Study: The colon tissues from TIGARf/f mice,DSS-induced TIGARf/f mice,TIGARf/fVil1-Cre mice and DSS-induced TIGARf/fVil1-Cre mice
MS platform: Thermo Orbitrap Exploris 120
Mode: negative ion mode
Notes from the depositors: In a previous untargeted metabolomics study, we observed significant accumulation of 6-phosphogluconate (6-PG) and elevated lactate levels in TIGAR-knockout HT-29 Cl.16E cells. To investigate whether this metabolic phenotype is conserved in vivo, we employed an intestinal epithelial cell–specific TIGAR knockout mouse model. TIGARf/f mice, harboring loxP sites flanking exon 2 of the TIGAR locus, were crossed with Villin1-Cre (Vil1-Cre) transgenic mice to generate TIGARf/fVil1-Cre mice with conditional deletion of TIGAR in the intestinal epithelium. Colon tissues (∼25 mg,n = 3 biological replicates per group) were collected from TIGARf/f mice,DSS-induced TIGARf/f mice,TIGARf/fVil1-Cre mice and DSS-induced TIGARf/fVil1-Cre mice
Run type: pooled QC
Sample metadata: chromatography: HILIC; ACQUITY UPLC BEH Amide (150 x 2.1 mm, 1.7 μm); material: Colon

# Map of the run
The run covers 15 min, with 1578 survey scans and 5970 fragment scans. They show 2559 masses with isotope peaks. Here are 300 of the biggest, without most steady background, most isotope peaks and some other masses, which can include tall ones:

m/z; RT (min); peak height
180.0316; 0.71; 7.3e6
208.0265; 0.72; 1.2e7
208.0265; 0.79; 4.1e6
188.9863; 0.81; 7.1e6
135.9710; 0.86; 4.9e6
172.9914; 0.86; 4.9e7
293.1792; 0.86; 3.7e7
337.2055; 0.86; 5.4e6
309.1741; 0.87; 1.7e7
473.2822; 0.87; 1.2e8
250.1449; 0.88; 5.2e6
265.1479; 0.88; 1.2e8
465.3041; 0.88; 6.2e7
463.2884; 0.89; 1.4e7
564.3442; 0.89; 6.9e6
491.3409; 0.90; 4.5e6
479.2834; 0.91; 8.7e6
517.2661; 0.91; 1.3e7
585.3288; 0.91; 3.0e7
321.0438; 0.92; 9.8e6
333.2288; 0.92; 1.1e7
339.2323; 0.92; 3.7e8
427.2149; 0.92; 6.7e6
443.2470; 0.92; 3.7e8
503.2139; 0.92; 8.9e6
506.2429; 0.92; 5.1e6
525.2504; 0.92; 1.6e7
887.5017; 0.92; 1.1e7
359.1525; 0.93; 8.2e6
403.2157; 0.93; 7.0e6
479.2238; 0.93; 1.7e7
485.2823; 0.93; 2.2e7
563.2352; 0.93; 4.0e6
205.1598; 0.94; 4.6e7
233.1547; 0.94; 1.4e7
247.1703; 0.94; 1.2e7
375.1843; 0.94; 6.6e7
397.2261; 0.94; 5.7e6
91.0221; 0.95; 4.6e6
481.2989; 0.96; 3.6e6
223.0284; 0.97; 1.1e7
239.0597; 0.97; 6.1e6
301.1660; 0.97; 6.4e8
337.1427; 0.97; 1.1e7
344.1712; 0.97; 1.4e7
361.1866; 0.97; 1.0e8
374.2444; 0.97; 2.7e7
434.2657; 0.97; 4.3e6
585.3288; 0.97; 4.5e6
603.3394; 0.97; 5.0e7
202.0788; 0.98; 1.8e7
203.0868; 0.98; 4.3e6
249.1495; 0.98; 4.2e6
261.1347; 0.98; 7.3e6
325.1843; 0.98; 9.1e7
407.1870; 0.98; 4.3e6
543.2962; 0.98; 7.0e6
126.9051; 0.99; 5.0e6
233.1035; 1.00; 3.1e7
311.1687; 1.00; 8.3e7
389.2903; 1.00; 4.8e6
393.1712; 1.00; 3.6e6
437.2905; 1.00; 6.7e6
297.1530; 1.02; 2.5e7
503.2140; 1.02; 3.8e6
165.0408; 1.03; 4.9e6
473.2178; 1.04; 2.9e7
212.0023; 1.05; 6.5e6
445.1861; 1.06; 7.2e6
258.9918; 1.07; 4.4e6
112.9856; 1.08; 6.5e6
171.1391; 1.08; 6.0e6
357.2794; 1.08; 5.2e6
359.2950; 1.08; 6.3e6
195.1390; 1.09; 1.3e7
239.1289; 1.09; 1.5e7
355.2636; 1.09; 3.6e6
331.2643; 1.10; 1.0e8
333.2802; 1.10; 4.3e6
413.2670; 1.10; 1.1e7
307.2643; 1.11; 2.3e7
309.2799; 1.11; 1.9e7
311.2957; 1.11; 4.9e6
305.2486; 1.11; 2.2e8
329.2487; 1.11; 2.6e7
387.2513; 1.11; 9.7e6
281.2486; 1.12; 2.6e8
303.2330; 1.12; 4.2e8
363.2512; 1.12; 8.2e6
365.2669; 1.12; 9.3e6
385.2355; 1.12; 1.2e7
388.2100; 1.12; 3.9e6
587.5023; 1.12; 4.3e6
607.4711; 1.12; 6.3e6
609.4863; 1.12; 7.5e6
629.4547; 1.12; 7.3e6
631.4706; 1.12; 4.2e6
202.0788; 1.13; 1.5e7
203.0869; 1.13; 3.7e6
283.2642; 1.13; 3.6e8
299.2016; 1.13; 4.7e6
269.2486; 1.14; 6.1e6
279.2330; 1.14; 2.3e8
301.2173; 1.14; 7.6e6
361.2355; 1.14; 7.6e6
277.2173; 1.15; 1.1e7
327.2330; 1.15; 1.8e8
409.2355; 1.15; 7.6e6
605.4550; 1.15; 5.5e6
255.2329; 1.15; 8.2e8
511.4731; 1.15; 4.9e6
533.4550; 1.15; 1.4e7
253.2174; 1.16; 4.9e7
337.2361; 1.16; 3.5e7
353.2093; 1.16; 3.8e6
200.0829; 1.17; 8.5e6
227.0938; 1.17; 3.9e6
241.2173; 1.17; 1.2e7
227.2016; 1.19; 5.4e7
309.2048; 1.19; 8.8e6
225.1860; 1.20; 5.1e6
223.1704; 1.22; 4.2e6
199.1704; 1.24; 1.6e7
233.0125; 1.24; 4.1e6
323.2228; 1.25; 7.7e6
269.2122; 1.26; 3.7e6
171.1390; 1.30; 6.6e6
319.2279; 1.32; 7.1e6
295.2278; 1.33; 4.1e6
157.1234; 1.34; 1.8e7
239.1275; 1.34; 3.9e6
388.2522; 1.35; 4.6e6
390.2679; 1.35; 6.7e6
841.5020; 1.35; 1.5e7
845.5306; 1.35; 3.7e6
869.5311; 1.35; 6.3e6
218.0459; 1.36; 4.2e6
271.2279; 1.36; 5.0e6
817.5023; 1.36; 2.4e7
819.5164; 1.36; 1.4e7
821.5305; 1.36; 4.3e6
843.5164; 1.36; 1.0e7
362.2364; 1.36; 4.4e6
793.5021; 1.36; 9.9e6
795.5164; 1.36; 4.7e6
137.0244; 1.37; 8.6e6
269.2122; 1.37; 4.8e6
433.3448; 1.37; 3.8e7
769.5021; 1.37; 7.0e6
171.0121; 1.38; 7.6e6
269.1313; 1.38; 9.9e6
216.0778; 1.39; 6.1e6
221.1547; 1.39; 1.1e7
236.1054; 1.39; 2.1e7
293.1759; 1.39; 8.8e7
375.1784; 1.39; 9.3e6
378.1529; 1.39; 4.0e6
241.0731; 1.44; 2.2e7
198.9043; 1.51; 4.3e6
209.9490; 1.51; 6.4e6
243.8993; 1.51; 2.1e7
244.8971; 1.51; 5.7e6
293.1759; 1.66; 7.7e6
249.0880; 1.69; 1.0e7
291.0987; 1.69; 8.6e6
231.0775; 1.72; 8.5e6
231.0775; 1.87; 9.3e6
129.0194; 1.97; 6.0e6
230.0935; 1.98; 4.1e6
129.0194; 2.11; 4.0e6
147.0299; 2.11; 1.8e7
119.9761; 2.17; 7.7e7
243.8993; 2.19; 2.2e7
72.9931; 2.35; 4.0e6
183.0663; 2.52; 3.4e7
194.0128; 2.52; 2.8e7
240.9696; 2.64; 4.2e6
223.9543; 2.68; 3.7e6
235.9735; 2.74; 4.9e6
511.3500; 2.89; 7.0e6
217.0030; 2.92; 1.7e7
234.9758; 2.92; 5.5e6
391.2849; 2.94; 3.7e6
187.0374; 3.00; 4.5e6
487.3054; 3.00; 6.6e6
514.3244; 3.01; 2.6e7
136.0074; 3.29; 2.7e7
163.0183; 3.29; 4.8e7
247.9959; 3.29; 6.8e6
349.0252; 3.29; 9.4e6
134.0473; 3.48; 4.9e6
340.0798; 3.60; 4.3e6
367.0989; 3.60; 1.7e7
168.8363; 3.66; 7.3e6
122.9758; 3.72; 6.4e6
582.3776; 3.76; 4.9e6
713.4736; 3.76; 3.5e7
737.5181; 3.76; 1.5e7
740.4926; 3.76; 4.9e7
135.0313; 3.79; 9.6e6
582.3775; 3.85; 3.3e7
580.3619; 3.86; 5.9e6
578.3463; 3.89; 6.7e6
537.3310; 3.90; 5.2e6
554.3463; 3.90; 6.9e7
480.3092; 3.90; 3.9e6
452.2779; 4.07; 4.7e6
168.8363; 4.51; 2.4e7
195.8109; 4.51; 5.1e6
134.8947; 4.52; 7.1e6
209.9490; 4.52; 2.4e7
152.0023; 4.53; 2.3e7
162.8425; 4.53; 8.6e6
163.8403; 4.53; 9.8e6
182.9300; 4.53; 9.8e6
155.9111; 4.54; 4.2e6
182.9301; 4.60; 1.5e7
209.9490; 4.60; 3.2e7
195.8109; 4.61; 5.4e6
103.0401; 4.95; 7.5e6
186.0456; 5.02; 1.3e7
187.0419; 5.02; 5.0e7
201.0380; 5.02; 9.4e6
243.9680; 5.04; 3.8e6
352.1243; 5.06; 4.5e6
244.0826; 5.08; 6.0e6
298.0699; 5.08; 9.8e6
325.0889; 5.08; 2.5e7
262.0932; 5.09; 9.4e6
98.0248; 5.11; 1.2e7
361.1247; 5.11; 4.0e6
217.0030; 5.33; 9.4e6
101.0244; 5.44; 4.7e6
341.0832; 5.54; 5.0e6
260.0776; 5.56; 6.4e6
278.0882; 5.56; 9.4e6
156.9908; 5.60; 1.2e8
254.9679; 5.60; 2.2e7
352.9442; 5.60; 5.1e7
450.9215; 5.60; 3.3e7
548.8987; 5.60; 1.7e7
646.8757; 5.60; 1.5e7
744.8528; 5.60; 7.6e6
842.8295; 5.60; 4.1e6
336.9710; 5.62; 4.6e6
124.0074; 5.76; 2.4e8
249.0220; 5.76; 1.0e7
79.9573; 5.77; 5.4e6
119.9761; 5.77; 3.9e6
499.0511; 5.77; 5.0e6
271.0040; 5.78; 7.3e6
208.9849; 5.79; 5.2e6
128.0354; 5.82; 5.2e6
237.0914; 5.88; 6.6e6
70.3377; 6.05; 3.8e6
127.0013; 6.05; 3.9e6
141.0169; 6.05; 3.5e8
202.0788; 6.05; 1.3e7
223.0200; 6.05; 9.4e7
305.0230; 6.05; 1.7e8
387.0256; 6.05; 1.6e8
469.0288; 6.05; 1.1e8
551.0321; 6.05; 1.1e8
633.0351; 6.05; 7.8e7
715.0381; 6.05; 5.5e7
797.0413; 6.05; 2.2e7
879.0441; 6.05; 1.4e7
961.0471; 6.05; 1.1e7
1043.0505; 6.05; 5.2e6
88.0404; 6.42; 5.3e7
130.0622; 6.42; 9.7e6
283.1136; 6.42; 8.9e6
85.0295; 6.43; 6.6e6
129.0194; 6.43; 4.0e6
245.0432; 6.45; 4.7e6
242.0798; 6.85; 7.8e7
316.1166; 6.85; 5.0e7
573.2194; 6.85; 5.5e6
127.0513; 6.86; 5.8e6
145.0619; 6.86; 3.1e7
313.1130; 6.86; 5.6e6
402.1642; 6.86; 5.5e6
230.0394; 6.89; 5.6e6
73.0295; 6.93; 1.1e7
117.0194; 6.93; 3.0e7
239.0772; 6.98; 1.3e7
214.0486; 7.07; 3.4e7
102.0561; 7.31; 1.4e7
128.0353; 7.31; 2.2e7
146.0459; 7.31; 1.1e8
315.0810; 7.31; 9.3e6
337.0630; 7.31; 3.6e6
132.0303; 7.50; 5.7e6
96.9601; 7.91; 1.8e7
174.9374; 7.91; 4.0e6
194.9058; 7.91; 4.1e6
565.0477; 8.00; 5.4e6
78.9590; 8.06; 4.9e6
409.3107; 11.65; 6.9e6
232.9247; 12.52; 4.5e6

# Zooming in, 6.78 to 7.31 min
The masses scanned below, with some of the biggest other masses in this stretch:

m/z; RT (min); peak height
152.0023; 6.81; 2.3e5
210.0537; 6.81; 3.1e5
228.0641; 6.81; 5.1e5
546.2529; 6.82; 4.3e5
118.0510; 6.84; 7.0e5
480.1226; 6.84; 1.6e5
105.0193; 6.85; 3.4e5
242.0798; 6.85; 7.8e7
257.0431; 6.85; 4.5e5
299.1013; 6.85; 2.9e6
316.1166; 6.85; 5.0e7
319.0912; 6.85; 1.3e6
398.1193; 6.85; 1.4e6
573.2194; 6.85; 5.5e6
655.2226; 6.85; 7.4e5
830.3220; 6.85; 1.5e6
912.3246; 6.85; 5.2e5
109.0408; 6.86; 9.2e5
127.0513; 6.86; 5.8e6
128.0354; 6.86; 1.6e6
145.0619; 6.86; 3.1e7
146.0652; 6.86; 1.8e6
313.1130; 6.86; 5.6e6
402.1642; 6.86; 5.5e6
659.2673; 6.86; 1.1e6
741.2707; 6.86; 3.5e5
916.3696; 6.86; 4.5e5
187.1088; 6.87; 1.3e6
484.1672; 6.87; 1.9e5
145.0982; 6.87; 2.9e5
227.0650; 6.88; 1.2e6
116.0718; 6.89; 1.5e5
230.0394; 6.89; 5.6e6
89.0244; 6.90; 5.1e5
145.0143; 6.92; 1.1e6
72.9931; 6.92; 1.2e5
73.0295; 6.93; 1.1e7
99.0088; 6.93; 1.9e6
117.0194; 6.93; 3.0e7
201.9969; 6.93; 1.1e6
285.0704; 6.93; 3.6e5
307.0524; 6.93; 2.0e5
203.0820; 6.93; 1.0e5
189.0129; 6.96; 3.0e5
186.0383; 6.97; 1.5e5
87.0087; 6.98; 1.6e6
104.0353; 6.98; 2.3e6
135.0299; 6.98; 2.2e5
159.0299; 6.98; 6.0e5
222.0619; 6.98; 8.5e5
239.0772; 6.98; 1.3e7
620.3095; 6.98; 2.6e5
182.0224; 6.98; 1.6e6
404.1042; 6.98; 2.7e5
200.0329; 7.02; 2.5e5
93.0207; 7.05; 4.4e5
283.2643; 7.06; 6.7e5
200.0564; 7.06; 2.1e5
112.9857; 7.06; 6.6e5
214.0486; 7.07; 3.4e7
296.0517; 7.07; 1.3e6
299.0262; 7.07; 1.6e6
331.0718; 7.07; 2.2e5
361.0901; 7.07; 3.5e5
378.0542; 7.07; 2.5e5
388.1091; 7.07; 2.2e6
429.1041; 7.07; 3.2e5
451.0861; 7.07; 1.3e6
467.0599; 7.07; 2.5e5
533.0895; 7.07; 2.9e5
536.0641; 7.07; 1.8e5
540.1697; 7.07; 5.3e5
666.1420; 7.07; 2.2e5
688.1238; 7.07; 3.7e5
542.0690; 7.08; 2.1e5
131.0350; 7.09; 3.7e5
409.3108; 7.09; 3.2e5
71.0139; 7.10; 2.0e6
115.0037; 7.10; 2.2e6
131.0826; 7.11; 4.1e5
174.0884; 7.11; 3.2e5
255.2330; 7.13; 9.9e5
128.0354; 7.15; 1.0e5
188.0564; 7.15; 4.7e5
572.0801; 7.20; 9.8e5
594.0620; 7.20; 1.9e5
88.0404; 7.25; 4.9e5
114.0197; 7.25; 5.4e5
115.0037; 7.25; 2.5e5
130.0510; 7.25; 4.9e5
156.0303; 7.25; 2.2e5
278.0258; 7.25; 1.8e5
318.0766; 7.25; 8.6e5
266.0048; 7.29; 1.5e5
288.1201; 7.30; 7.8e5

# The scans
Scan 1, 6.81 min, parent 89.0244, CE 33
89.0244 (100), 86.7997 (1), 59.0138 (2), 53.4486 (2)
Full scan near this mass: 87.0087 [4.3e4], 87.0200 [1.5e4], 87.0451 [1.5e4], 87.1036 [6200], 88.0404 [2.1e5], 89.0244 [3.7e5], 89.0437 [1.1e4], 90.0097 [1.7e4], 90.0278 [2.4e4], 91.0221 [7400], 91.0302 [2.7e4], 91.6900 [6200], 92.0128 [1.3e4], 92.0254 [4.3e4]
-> Composition C3H5O3-; not identified further. A better scan would help confirm this.

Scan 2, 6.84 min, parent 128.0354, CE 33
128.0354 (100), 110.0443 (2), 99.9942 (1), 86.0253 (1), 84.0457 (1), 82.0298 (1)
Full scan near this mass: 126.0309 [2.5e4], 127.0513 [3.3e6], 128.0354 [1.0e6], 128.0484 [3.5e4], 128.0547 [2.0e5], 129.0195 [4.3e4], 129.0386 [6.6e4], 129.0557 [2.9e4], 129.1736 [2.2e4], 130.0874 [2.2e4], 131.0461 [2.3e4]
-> Composition C5H6NO3-; not identified further.

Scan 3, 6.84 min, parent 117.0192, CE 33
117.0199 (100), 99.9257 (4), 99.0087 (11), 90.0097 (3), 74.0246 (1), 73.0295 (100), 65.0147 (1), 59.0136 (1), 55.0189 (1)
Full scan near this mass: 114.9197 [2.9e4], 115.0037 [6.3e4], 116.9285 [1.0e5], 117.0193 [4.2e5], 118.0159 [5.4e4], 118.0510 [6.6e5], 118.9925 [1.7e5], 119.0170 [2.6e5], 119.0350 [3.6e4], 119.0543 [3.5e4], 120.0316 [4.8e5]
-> Composition C4H5O4-; not identified further.
Fragment ions:
- m/z 73.0295 C3H5O2- (CO2 lost)
- m/z 99.0087 C4H3O3- (H2O lost)
- m/z 117.0199 precursor

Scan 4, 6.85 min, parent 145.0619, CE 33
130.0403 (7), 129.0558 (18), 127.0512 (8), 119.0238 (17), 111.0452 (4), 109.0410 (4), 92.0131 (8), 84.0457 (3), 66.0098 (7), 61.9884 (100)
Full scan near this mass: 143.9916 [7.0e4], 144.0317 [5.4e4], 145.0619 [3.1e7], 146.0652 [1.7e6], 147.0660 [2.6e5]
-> Composition C5H9N2O3-; not identified further.
Fragment ions:
- m/z 109.0410 C5H5N2O- (2 H2O lost)
- m/z 127.0512 C5H7N2O2- (H2O lost)

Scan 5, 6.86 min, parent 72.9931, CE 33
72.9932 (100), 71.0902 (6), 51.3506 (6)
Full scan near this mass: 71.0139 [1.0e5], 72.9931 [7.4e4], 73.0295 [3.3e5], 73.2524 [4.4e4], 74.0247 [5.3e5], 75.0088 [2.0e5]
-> Tentative composition C2HO3-. May be an in-source fragment. The spectrum may be mixed.

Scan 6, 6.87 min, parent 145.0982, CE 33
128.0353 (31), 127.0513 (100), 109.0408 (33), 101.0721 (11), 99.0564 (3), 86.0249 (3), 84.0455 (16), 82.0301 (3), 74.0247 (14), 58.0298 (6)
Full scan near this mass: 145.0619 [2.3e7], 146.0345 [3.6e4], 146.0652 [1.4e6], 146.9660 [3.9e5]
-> Ion C6H13N2O2-, likely [M-H]- of C6H14N2O2; structure open. The spectrum may be mixed.

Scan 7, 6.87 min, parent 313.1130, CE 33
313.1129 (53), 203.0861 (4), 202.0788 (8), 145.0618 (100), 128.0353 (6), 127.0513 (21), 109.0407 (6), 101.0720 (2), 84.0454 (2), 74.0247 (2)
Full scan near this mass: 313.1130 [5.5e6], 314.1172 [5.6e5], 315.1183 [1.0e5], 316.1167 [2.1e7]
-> Appears at about the same time as scan 4, and the two masses fit one molecule, C5H10N2O3, as [M-H]- there and [2M+Na-2H]- here. Going by this scan only: Small ions: 145.0618 C5H9N2O3-, 128.0353 C5H6NO3-, 127.0513 C5H7N2O2-, 109.0407 C5H5N2O-. No formula scored well. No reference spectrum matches.

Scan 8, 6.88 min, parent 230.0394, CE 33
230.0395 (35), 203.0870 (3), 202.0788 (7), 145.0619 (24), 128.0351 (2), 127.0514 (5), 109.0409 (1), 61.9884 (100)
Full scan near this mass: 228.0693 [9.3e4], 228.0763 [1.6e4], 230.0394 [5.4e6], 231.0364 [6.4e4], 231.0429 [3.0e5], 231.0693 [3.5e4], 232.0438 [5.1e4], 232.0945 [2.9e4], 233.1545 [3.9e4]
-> No formula scored well. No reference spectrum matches.

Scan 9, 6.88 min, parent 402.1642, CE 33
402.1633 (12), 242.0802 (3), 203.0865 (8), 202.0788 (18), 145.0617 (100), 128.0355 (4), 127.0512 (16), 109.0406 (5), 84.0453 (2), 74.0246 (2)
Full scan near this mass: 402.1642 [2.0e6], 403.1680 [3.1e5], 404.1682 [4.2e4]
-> Small ions: 145.0617 C5H9N2O3-, 127.0512 C5H7N2O2-. Formula candidates: C16H20N9O4- 0.46. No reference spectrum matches.

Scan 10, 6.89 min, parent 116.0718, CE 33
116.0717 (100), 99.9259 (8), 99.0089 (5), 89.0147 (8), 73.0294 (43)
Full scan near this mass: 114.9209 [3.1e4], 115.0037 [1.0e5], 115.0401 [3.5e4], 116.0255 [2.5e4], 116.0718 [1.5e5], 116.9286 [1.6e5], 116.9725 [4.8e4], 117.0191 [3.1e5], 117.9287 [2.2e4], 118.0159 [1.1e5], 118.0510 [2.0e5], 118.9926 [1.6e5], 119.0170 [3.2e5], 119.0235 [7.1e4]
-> Ion C5H10NO2-, likely [M-H]- of C5H11NO2; structure open. Class: Carboxylic acids and derivatives.
Chance of each structure for C5H11NO2 [M-H]-:
- VALINE, CC(C)C(N)C(=O)O: 0.11
- 3-amino-2-methylbutanoic acid, CC(N)C(C)C(=O)O: 0.08
- other: 0.81
Fragment ions:
- m/z 73.0294 C3H5O2- (C2H5N lost)
- m/z 116.0717 precursor

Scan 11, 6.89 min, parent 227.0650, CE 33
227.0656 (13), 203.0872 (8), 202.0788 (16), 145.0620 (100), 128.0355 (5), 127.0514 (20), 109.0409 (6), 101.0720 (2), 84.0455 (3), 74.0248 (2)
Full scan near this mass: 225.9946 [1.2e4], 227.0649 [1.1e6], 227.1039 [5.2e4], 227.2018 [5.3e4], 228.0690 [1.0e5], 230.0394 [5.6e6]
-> Elutes with scan 4, and the two masses fit one molecule, C5H10N2O3, as [M-H]- there and [M-H+CH3COONa]- here. Going by this scan only: Small ions: 145.0620 C5H9N2O3-, 127.0514 C5H7N2O2-. No formula scored well. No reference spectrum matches.

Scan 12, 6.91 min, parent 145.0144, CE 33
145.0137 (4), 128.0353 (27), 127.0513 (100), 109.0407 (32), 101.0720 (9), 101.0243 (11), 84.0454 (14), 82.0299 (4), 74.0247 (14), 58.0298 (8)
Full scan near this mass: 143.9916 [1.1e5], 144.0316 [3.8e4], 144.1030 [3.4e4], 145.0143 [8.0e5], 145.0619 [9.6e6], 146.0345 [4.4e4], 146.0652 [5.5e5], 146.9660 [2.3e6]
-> Composition C5H5O5-; not identified further. This ion alone may not settle the call. The spectrum may be mixed.

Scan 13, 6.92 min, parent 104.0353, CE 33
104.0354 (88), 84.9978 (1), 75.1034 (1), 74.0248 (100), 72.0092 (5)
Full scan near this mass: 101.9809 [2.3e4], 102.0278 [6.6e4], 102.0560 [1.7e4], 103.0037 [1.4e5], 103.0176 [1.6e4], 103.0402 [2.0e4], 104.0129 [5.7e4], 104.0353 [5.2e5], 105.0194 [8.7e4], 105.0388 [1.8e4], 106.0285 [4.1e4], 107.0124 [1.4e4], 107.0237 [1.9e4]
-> Ion C3H6NO3-, likely [M-H]- of C3H7NO3; structure open.
Chance of each structure for C3H7NO3 [M-H]-:
- SERINE, NC(CO)C(=O)O: 0.41
- 2,3-dihydroxypropanamide, NC(=O)C(O)CO: 0.05
- other: 0.54
Fragment ions:
- m/z 72.0092 C2H2NO2- (CH4O lost)
- m/z 74.0248 C2H4NO2- (CH2O lost)
- m/z 104.0354 precursor

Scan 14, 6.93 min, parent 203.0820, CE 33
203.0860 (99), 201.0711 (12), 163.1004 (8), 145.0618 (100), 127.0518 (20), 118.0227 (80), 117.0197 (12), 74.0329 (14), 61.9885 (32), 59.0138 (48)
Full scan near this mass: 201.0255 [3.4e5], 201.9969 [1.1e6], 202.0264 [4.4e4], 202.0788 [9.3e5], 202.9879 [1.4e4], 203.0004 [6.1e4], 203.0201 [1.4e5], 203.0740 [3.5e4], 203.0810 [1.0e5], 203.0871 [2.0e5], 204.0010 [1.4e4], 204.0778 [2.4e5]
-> Small ions: 59.0138 C2H3O2-. No formula scored well. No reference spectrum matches. The spectrum may be mixed.

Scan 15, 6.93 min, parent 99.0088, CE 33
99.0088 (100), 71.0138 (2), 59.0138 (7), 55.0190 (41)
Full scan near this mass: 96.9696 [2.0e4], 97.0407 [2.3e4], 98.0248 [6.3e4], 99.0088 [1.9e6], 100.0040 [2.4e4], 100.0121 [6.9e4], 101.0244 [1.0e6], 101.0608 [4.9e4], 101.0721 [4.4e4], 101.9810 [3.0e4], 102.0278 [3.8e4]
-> Elutes with scan 3, whose fragments include this mass, so it may be a piece formed before the scan. Going by this scan only: Ion C4H3O3-, likely [M-H]- of C4H4O3; structure open.
Chance of each structure for C4H4O3 [M-H]-:
- Succinic anhydride, O=C1CCC(=O)O1: 0.46
- 2-hydroxybuta-2,3-dienoic acid, C=C=C(O)C(=O)O: 0.05
- other: 0.49
Fragment ions:
- m/z 55.0190 C3H3O- (CO2 lost)
- m/z 71.0138 C3H3O2- (CO lost)
- m/z 99.0088 precursor

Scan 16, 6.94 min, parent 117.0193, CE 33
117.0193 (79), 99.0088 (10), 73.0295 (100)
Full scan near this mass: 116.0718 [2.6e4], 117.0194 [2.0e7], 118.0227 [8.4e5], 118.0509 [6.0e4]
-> Composition C4H5O4-; not identified further.
Fragment ions:
- m/z 73.0295 C3H5O2- (CO2 lost)
- m/z 99.0088 C4H3O3- (H2O lost)
- m/z 117.0193 precursor

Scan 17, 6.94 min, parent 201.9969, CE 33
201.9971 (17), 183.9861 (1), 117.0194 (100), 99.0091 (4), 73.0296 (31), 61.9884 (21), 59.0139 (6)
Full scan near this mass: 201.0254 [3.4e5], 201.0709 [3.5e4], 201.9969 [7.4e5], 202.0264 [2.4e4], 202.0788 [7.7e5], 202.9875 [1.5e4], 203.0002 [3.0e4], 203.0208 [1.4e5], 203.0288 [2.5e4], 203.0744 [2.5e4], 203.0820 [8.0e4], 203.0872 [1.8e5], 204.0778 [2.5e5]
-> No formula scored well. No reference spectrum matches. The spectrum may be mixed.

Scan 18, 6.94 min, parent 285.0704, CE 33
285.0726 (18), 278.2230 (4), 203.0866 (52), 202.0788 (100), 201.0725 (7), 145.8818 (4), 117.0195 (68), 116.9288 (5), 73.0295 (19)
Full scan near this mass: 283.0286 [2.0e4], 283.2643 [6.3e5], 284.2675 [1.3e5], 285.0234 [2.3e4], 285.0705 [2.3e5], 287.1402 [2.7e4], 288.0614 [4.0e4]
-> Small ions: 117.0195 C4H5O4-, 73.0295 C3H5O2-. No formula scored well. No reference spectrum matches.

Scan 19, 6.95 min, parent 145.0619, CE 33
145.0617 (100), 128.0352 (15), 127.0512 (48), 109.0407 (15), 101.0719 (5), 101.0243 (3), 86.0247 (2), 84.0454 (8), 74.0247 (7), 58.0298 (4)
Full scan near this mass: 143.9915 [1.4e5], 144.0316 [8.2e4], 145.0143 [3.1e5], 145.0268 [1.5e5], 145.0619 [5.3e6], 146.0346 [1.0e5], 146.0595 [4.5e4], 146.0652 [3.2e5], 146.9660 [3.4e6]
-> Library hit: Glutamine; C5H10N2O3; [M-H]-; C(=O)(O)C(N)CCC(N)=O. Could also be Ala-gly (CC(N)C(=O)NCC(=O)O). Compound class: Organic acids and derivatives > Carboxylic acids and derivatives.
Fragment ions:
- m/z 74.0247 C2H4NO2- (C3H5NO lost)
- m/z 84.0454 C4H6NO- (CH3NO2 lost)
- m/z 101.0719 C4H9N2O- (CO2 lost)
- m/z 109.0407 C5H5N2O- (2 H2O lost)
- m/z 127.0512 C5H7N2O2- (H2O lost)
- m/z 128.0352 C5H6NO3- (NH3 lost)
- m/z 145.0617 precursor

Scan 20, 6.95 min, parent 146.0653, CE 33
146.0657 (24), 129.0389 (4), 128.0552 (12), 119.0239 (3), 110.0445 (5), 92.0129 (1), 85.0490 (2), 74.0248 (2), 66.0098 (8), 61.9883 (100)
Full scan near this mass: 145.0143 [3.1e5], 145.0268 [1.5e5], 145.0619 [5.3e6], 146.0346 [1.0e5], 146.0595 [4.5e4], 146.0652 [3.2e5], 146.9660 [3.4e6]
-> Composition C5H9N2O3-; not identified further. Class: Carboxylic acids and derivatives. What was isolated is the M+1 isotope of that ion.

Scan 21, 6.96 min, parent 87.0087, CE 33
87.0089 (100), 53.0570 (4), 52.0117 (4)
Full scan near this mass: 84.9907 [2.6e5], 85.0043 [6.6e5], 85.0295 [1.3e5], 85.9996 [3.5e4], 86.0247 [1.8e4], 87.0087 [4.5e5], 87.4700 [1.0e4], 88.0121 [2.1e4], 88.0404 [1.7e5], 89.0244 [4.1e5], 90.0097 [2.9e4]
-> Composition C3H3O3-; not identified further. This ion alone may not settle the call.

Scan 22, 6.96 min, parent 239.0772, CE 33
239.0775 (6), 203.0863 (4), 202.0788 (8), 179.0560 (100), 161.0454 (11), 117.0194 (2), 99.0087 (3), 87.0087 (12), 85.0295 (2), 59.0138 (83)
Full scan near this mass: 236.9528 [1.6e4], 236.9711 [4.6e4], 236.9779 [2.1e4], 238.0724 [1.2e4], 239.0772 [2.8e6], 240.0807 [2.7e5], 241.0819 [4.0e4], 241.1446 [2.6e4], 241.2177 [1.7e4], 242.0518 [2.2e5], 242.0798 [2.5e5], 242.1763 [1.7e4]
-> Composition C8H15O8-; not identified further. Class: Organooxygen compounds.
Fragment ions:
- m/z 59.0138 C2H3O2- (C6H12O6 lost)
- m/z 87.0087 C3H3O3- (C5H12O5 lost)
- m/z 161.0454 C6H9O5- (C2H6O3 lost)
- m/z 179.0560 C6H11O6- (C2H4O2 lost)
- m/z 239.0775 precursor

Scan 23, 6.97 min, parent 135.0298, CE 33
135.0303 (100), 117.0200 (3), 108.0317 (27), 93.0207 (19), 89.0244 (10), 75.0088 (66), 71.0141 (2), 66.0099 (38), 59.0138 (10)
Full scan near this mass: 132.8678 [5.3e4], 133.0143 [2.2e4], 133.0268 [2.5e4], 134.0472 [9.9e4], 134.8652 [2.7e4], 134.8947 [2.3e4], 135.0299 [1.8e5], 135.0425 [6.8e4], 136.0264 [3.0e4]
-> Composition C4H7O5-; not identified further.
Fragment ions:
- m/z 59.0138 C2H3O2- (C2H4O3 lost)
- m/z 75.0088 C2H3O3- (C2H4O2 lost)
- m/z 89.0244 C3H5O3- (CH2O2 lost)
- m/z 117.0200 C4H5O4- (H2O lost)
- m/z 135.0303 precursor

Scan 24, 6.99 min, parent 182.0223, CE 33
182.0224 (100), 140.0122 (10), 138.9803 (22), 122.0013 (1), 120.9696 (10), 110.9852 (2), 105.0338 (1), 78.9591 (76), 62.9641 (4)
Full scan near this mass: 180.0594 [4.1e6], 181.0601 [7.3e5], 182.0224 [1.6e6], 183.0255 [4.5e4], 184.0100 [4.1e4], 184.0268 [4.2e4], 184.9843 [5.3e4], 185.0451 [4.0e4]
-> Composition C4H9NO5P-; not identified further.
Fragment ions:
- m/z 78.9591 O3P- (C4H9NO2 lost)
- m/z 120.9696 C2H2O4P- (C2H7NO lost)
- m/z 138.9803 C2H4O5P- (C2H5N lost)
- m/z 140.0122 C2H7NO4P- (C2H2O lost)
- m/z 182.0224 precursor

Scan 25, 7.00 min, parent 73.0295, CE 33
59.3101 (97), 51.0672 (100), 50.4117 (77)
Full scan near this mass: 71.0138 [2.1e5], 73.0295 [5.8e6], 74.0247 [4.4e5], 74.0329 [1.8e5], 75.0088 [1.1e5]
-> Comes out with scan 3, which has this ion among its fragments, so it may be a piece broken off in the ion source. From this scan alone: Composition C3H5O2-; not identified further. May be an in-source fragment. Much of the strong signal is not assigned to this ion.

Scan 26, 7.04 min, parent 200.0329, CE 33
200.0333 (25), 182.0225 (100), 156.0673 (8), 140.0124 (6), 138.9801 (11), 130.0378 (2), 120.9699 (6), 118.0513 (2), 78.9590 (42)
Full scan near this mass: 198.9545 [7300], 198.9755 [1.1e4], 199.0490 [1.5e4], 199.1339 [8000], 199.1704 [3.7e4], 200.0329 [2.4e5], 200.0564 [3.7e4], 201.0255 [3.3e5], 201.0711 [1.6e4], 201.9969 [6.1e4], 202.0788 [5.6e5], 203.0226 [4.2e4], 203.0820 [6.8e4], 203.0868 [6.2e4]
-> Ion C4H11NO6P-, likely [M-H]- of C4H12NO6P; structure open. Class: Organic phosphonic acids and derivatives.
Chance of each structure for C4H12NO6P [M-H]-:
- NCCOP(=O)(O)OCC(O)O (in silico): 0.12
- other: 0.88
Fragment ions:
- m/z 78.9590 O3P- (C4H11NO3 lost)
- m/z 120.9699 C2H2O4P-
- m/z 138.9801 C2H4O5P- (C2H7NO lost)
- m/z 140.0124 C2H7NO4P- (C2H4O2 lost)
- m/z 182.0225 C4H9NO5P- (H2O lost)
- m/z 200.0333 precursor

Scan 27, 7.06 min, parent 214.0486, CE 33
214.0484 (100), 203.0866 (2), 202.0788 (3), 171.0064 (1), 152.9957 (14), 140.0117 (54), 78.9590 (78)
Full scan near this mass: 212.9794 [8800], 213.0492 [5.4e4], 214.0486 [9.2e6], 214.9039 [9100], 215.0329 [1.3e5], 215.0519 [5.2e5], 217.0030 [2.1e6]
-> Composition C5H13NO6P-; not identified further. Class: Glycerophospholipids.
Fragment ions:
- m/z 78.9590 O3P- (C5H13NO3 lost)
- m/z 140.0117 C2H7NO4P- (C3H6O2 lost)
- m/z 152.9957 C3H6O5P- (C2H7NO lost)
- m/z 214.0484 precursor

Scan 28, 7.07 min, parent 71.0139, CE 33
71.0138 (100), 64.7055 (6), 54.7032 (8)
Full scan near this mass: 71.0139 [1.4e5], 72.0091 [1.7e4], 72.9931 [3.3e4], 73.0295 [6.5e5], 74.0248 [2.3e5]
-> Composition C3H3O2-; not identified further. This ion alone may not settle the call.

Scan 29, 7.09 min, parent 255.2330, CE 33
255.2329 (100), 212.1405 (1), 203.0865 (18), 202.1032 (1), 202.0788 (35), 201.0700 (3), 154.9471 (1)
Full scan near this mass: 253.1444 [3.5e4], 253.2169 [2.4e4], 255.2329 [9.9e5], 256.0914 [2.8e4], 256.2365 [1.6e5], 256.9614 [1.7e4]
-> Ion C16H31O2-, likely [M-H]- of C16H32O2; structure open.

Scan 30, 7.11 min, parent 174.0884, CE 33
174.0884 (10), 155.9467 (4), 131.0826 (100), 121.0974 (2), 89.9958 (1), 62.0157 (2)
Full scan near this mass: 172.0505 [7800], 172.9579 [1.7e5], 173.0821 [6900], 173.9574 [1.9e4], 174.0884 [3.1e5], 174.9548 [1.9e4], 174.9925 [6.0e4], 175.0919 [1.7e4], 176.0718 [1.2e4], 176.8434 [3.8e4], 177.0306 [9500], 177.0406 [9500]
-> Ion C6H12N3O3-, likely [M-H]- of C6H13N3O3; structure open. Class: Carboxylic acids and derivatives.
Chance of each structure for C6H13N3O3 [M-H]-:
- Citrulline, NC(=O)NCCCC(N)C(=O)O: 0.36
- other: 0.64
Fragment ions:
- m/z 131.0826 C5H11N2O2- (HNCO lost)
- m/z 174.0884 precursor

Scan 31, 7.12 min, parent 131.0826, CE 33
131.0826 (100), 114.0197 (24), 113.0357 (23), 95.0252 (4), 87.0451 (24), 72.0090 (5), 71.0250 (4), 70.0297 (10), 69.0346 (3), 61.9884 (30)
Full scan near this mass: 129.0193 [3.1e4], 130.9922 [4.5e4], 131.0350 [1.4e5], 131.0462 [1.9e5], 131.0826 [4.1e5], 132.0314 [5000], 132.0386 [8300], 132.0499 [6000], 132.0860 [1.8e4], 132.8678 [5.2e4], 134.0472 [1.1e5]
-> Comes out with scan 30, whose fragments include this mass, so it may be a piece broken off in the ion source. Without that clue: Composition C5H11N2O2-; not identified further.

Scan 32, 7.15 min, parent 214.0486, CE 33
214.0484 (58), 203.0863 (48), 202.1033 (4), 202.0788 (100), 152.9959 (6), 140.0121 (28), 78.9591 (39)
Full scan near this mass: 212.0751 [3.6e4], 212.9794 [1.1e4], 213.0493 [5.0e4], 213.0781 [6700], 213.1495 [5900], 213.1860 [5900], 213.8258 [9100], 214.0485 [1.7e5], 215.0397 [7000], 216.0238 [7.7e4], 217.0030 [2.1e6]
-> Composition C5H13NO6P-; not identified further. Much of the strong signal is not assigned to this ion.

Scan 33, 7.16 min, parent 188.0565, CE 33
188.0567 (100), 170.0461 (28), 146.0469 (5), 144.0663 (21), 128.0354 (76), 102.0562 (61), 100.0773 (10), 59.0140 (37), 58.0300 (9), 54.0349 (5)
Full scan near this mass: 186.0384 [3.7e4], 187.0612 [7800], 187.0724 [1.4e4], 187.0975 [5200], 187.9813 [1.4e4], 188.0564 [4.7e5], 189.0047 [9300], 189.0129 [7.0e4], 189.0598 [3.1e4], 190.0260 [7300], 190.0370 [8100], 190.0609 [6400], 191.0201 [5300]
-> C7H11NO5, seen as [M-H]-. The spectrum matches N-acetyl-dl-glutamic acid, CC(=O)NC(CCC(=O)O)C(=O)O (MSI level 2).
Fragment ions:
- m/z 58.0300 C2H4NO- (C5H6O4 lost)
- m/z 59.0140 C2H3O2- acetate or sugar cross-ring ion
- m/z 100.0773 C5H10NO- (C2O4 lost)
- m/z 102.0562 C4H8NO2- (C3H2O3 lost)
- m/z 128.0354 C5H6NO3- (piece *CC(NC(C)=O)C(=O)O)
- m/z 144.0663 C6H10NO3- (CO2 lost)
- m/z 170.0461 C7H8NO4- (H2O lost)
- m/z 188.0567 precursor

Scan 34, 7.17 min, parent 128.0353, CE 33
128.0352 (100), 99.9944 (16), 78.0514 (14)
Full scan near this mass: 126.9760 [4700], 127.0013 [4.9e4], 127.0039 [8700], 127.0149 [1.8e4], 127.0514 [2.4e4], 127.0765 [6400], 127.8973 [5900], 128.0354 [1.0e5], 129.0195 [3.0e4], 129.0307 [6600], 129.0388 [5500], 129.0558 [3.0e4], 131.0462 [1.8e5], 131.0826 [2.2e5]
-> Elutes with scan 33, whose fragments include this mass, so it may be a piece broken off in the ion source. Going by this scan only: Composition C5H6NO3-; not identified further. A better scan would help confirm this.

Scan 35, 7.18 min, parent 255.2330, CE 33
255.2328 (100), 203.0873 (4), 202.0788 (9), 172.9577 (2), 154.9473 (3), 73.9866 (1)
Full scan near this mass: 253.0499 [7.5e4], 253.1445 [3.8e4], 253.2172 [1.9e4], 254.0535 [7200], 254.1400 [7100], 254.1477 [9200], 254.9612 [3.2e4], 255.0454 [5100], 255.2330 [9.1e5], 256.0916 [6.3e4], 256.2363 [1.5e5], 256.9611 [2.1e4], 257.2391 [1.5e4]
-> Ion C16H31O2-, likely [M-H]- of C16H32O2; structure open.

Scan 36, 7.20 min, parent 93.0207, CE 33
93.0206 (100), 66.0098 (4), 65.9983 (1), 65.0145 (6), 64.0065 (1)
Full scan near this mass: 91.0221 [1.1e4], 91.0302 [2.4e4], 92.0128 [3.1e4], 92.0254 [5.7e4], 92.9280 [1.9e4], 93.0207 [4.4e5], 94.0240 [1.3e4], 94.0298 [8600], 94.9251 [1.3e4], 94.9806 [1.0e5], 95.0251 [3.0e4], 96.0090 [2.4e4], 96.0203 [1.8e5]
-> Ion C3HN4-, likely [M-H]- of C3H2N4; structure open.

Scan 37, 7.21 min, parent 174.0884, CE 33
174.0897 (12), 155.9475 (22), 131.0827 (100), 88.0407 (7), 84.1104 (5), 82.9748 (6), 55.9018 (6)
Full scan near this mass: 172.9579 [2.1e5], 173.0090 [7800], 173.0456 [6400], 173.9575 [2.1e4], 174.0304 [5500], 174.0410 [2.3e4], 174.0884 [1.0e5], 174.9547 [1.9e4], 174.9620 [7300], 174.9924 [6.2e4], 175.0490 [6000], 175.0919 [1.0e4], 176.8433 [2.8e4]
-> Likely Citrulline, NC(=O)NCCCC(N)C(=O)O (C6H13N3O3, [M-H]-). Class: Carboxylic acids and derivatives.
Chance of each structure for C6H13N3O3 [M-H]-:
- Citrulline, NC(=O)NCCCC(N)C(=O)O: 0.72
- other: 0.28
Fragment ions:
- m/z 88.0407 C3H6NO2- (C3H6N2O lost)
- m/z 131.0827 C5H11N2O2- (HNCO lost)
- m/z 174.0897 precursor

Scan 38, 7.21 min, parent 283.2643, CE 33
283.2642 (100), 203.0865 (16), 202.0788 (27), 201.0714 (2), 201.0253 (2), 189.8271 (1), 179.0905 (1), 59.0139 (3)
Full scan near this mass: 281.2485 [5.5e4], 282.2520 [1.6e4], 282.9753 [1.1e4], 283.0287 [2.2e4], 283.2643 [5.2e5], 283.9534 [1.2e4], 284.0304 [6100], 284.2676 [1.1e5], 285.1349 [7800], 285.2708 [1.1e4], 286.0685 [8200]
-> Composition C18H35O2-; not identified further.

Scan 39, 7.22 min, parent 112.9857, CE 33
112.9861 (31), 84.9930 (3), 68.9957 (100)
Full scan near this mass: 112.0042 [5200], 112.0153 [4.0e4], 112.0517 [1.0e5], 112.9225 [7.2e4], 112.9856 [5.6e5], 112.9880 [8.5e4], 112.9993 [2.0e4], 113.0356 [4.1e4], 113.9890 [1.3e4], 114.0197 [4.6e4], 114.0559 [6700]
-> Tentatively Trifluoroacetic acid, O=C(O)C(F)(F)F (C2HF3O2, [M-H]-). Class: Carboxylic acids and derivatives.
Chance of each structure for C2HF3O2 [M-H]-:
- Trifluoroacetic acid, O=C(O)C(F)(F)F: 0.57
- other: 0.43
Fragment ions:
- m/z 68.9957 CF3- (CO2 lost)
- m/z 112.9861 precursor

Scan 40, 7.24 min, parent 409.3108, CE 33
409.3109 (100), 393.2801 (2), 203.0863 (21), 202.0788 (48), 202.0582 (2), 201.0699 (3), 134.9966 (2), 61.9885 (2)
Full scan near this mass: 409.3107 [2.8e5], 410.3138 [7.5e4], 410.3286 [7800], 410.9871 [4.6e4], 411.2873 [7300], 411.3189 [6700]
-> Ion C28H41O2-, likely [M-H]- of C28H42O2; structure open.

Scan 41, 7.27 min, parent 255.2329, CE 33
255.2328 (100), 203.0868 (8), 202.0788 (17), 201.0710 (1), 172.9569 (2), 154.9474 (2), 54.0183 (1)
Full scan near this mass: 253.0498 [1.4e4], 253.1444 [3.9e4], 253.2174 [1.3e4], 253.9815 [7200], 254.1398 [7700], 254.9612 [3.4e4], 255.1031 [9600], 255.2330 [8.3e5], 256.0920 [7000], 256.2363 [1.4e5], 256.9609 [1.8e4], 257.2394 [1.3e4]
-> Ion C16H31O2-, likely [M-H]- of C16H32O2; structure open.

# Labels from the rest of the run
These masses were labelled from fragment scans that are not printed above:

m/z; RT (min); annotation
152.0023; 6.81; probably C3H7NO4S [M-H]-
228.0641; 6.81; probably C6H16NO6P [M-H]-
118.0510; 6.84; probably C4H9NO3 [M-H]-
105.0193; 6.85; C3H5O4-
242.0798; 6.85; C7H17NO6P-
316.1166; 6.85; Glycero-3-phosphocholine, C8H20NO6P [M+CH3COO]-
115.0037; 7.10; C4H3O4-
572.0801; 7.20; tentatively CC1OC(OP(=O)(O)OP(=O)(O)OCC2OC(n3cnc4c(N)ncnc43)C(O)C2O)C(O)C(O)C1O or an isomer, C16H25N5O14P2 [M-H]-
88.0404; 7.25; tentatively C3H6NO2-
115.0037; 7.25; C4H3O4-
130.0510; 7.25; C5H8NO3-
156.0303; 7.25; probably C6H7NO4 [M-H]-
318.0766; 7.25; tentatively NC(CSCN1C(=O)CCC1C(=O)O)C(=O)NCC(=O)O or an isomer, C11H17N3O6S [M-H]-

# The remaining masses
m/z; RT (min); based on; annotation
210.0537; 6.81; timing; probably [M-H-H2O]- of the molecule that gives 228.0641 (C6H16NO6P)
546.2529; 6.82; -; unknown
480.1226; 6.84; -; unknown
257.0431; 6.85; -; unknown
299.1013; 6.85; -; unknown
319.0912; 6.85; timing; probably [M+NO3]- of the molecule that gives 316.1166 (Glycero-3-phosphocholine)
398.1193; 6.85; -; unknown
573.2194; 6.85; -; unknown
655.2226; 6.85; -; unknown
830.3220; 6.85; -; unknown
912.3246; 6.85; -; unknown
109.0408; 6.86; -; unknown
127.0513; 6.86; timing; probably [M-H-H2O]- of the molecule that gives 145.0619 (putatively Glutamine or an isomer)
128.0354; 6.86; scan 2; probably C5H6NO3-
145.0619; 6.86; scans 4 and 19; putatively Glutamine or an isomer, C5H10N2O3 [M-H]-
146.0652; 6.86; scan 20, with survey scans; probably an isotope peak of 145.0619
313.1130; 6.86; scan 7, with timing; probably [2M+Na-2H]- of the molecule that gives 145.0619 (putatively Glutamine or an isomer)
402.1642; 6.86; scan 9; unknown
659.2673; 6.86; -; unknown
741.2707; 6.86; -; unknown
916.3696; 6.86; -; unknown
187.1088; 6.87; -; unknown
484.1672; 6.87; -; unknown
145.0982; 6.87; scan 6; probably C6H14N2O2 [M-H]- (the spectrum may be mixed)
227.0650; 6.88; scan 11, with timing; probably [M-H+CH3COONa]- of the molecule that gives 145.0619 (putatively Glutamine or an isomer)
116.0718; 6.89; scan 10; probably C5H11NO2 [M-H]-
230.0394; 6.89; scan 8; unknown
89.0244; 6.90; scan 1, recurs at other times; probably C3H5O3- (perhaps background, or a peak's tail)
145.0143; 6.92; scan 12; probably C5H5O5- (the spectrum may be mixed)
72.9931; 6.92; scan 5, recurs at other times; tentatively C2HO3- (the spectrum may be mixed) (perhaps background, or a peak's tail)
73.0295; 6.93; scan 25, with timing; C3H5O2-, probably an in-source fragment of the molecule that gives 117.0194 (C4H5O4-)
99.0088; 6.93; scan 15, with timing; C4H3O3-, probably an in-source fragment of the molecule that gives 117.0194 (C4H5O4-)
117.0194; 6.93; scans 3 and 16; C4H5O4-
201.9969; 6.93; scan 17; unknown
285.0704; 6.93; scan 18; unknown
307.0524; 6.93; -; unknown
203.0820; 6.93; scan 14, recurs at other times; unknown (perhaps background, or a peak's tail)
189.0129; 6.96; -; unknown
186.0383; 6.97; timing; probably [M-H+CH3COONa]- of the molecule that gives 104.0353 (C3H7NO3)
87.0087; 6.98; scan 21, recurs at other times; probably C3H3O3- (perhaps background, or a peak's tail)
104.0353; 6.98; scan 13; probably C3H7NO3 [M-H]-
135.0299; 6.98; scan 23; C4H7O5-
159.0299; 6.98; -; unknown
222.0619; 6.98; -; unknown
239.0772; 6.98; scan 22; C8H15O8-
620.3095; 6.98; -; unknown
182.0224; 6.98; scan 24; C4H9NO5P-
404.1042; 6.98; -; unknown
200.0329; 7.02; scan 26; probably C4H12NO6P [M-H]-
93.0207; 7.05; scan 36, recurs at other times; probably C3H2N4 [M-H]- (perhaps background, or a peak's tail)
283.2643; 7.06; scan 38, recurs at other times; probably C18H35O2- (perhaps background, or a peak's tail)
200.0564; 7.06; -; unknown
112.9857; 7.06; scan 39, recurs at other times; tentatively Trifluoroacetic acid, C2HF3O2 [M-H]-, usually a lab contaminant (perhaps background, or a peak's tail)
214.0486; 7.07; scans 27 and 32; C5H13NO6P-, which with 296.0517, 429.1041 and 451.0861 fits [M-H]- of C5H14NO6P
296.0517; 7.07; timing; probably [M-H+CH3COONa]- of the molecule that gives 214.0486 (C5H14NO6P)
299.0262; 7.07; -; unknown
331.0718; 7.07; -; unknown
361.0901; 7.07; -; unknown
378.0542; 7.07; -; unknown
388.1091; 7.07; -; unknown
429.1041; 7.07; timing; probably [2M-H]- of the molecule that gives 214.0486 (C5H14NO6P)
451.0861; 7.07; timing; probably [2M+Na-2H]- of the molecule that gives 214.0486 (C5H14NO6P)
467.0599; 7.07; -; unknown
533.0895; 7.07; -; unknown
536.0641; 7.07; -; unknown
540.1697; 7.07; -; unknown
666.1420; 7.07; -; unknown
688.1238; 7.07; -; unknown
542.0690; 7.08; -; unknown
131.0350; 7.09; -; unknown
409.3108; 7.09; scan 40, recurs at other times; probably C28H42O2 [M-H]- (perhaps background, or a peak's tail)
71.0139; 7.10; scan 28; probably C3H3O2-
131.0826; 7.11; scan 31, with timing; C5H11N2O2-, probably an in-source fragment of the molecule that gives 174.0884 (likely Citrulline)
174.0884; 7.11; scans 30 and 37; likely Citrulline, C6H13N3O3 [M-H]-
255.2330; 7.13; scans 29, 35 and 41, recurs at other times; probably C16H32O2 [M-H]- (perhaps background, or a peak's tail)
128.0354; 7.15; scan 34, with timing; C5H6NO3-, probably an in-source fragment of the molecule that gives 188.0564 (putatively N-acetyl-dl-glutamic acid)
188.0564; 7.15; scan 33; putatively N-acetyl-dl-glutamic acid, C7H11NO5 [M-H]-
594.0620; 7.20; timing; probably [M+Na-2H]- of the molecule that gives 572.0801 (C16H25N5O14P2)
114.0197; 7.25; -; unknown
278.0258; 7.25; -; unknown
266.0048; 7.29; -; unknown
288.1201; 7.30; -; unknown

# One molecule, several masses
- At 6.81 min, 2 masses probably come from one molecule, C6H16NO6P: 228.0641 [M-H]- and 210.0537 [M-H-H2O]-.
- At 6.85 min, 2 masses probably come from one molecule, Glycero-3-phosphocholine (C8H20NO6P): 316.1166 [M+CH3COO]- and 319.0912 [M+NO3]-.
- At 6.86 min, 4 masses probably come from one molecule, putatively Glutamine or an isomer (C5H10N2O3): 145.0619 [M-H]-, 227.0650 [M-H+CH3COONa]-, 127.0513 [M-H-H2O]- and 313.1130 [2M+Na-2H]-.
- At 6.98 min, 2 masses probably come from one molecule, C3H7NO3: 104.0353 [M-H]- and 186.0383 [M-H+CH3COONa]-.
- At 7.07 min, 4 masses probably come from one molecule, C5H14NO6P: 214.0486 [M-H]-, 296.0517 [M-H+CH3COONa]-, 429.1041 [2M-H]- and 451.0861 [2M+Na-2H]-.
- At 7.11 min, 2 masses probably come from one molecule, likely Citrulline (C6H13N3O3): 174.0884 [M-H]- and 131.0826 fragment.
- At 7.15 min, 2 masses probably come from one molecule, putatively N-acetyl-dl-glutamic acid (C7H11NO5): 188.0564 [M-H]- and 128.0354 fragment.
- At 7.20 min, 2 masses probably come from one molecule, tentatively CC1OC(OP(=O)(O)OP(=O)(O)OCC2OC(n3cnc4c(N)ncnc43)C(O)C2O)C(O)C(O)C1O or an isomer (C16H25N5O14P2): 572.0801 [M-H]- and 594.0620 [M+Na-2H]-.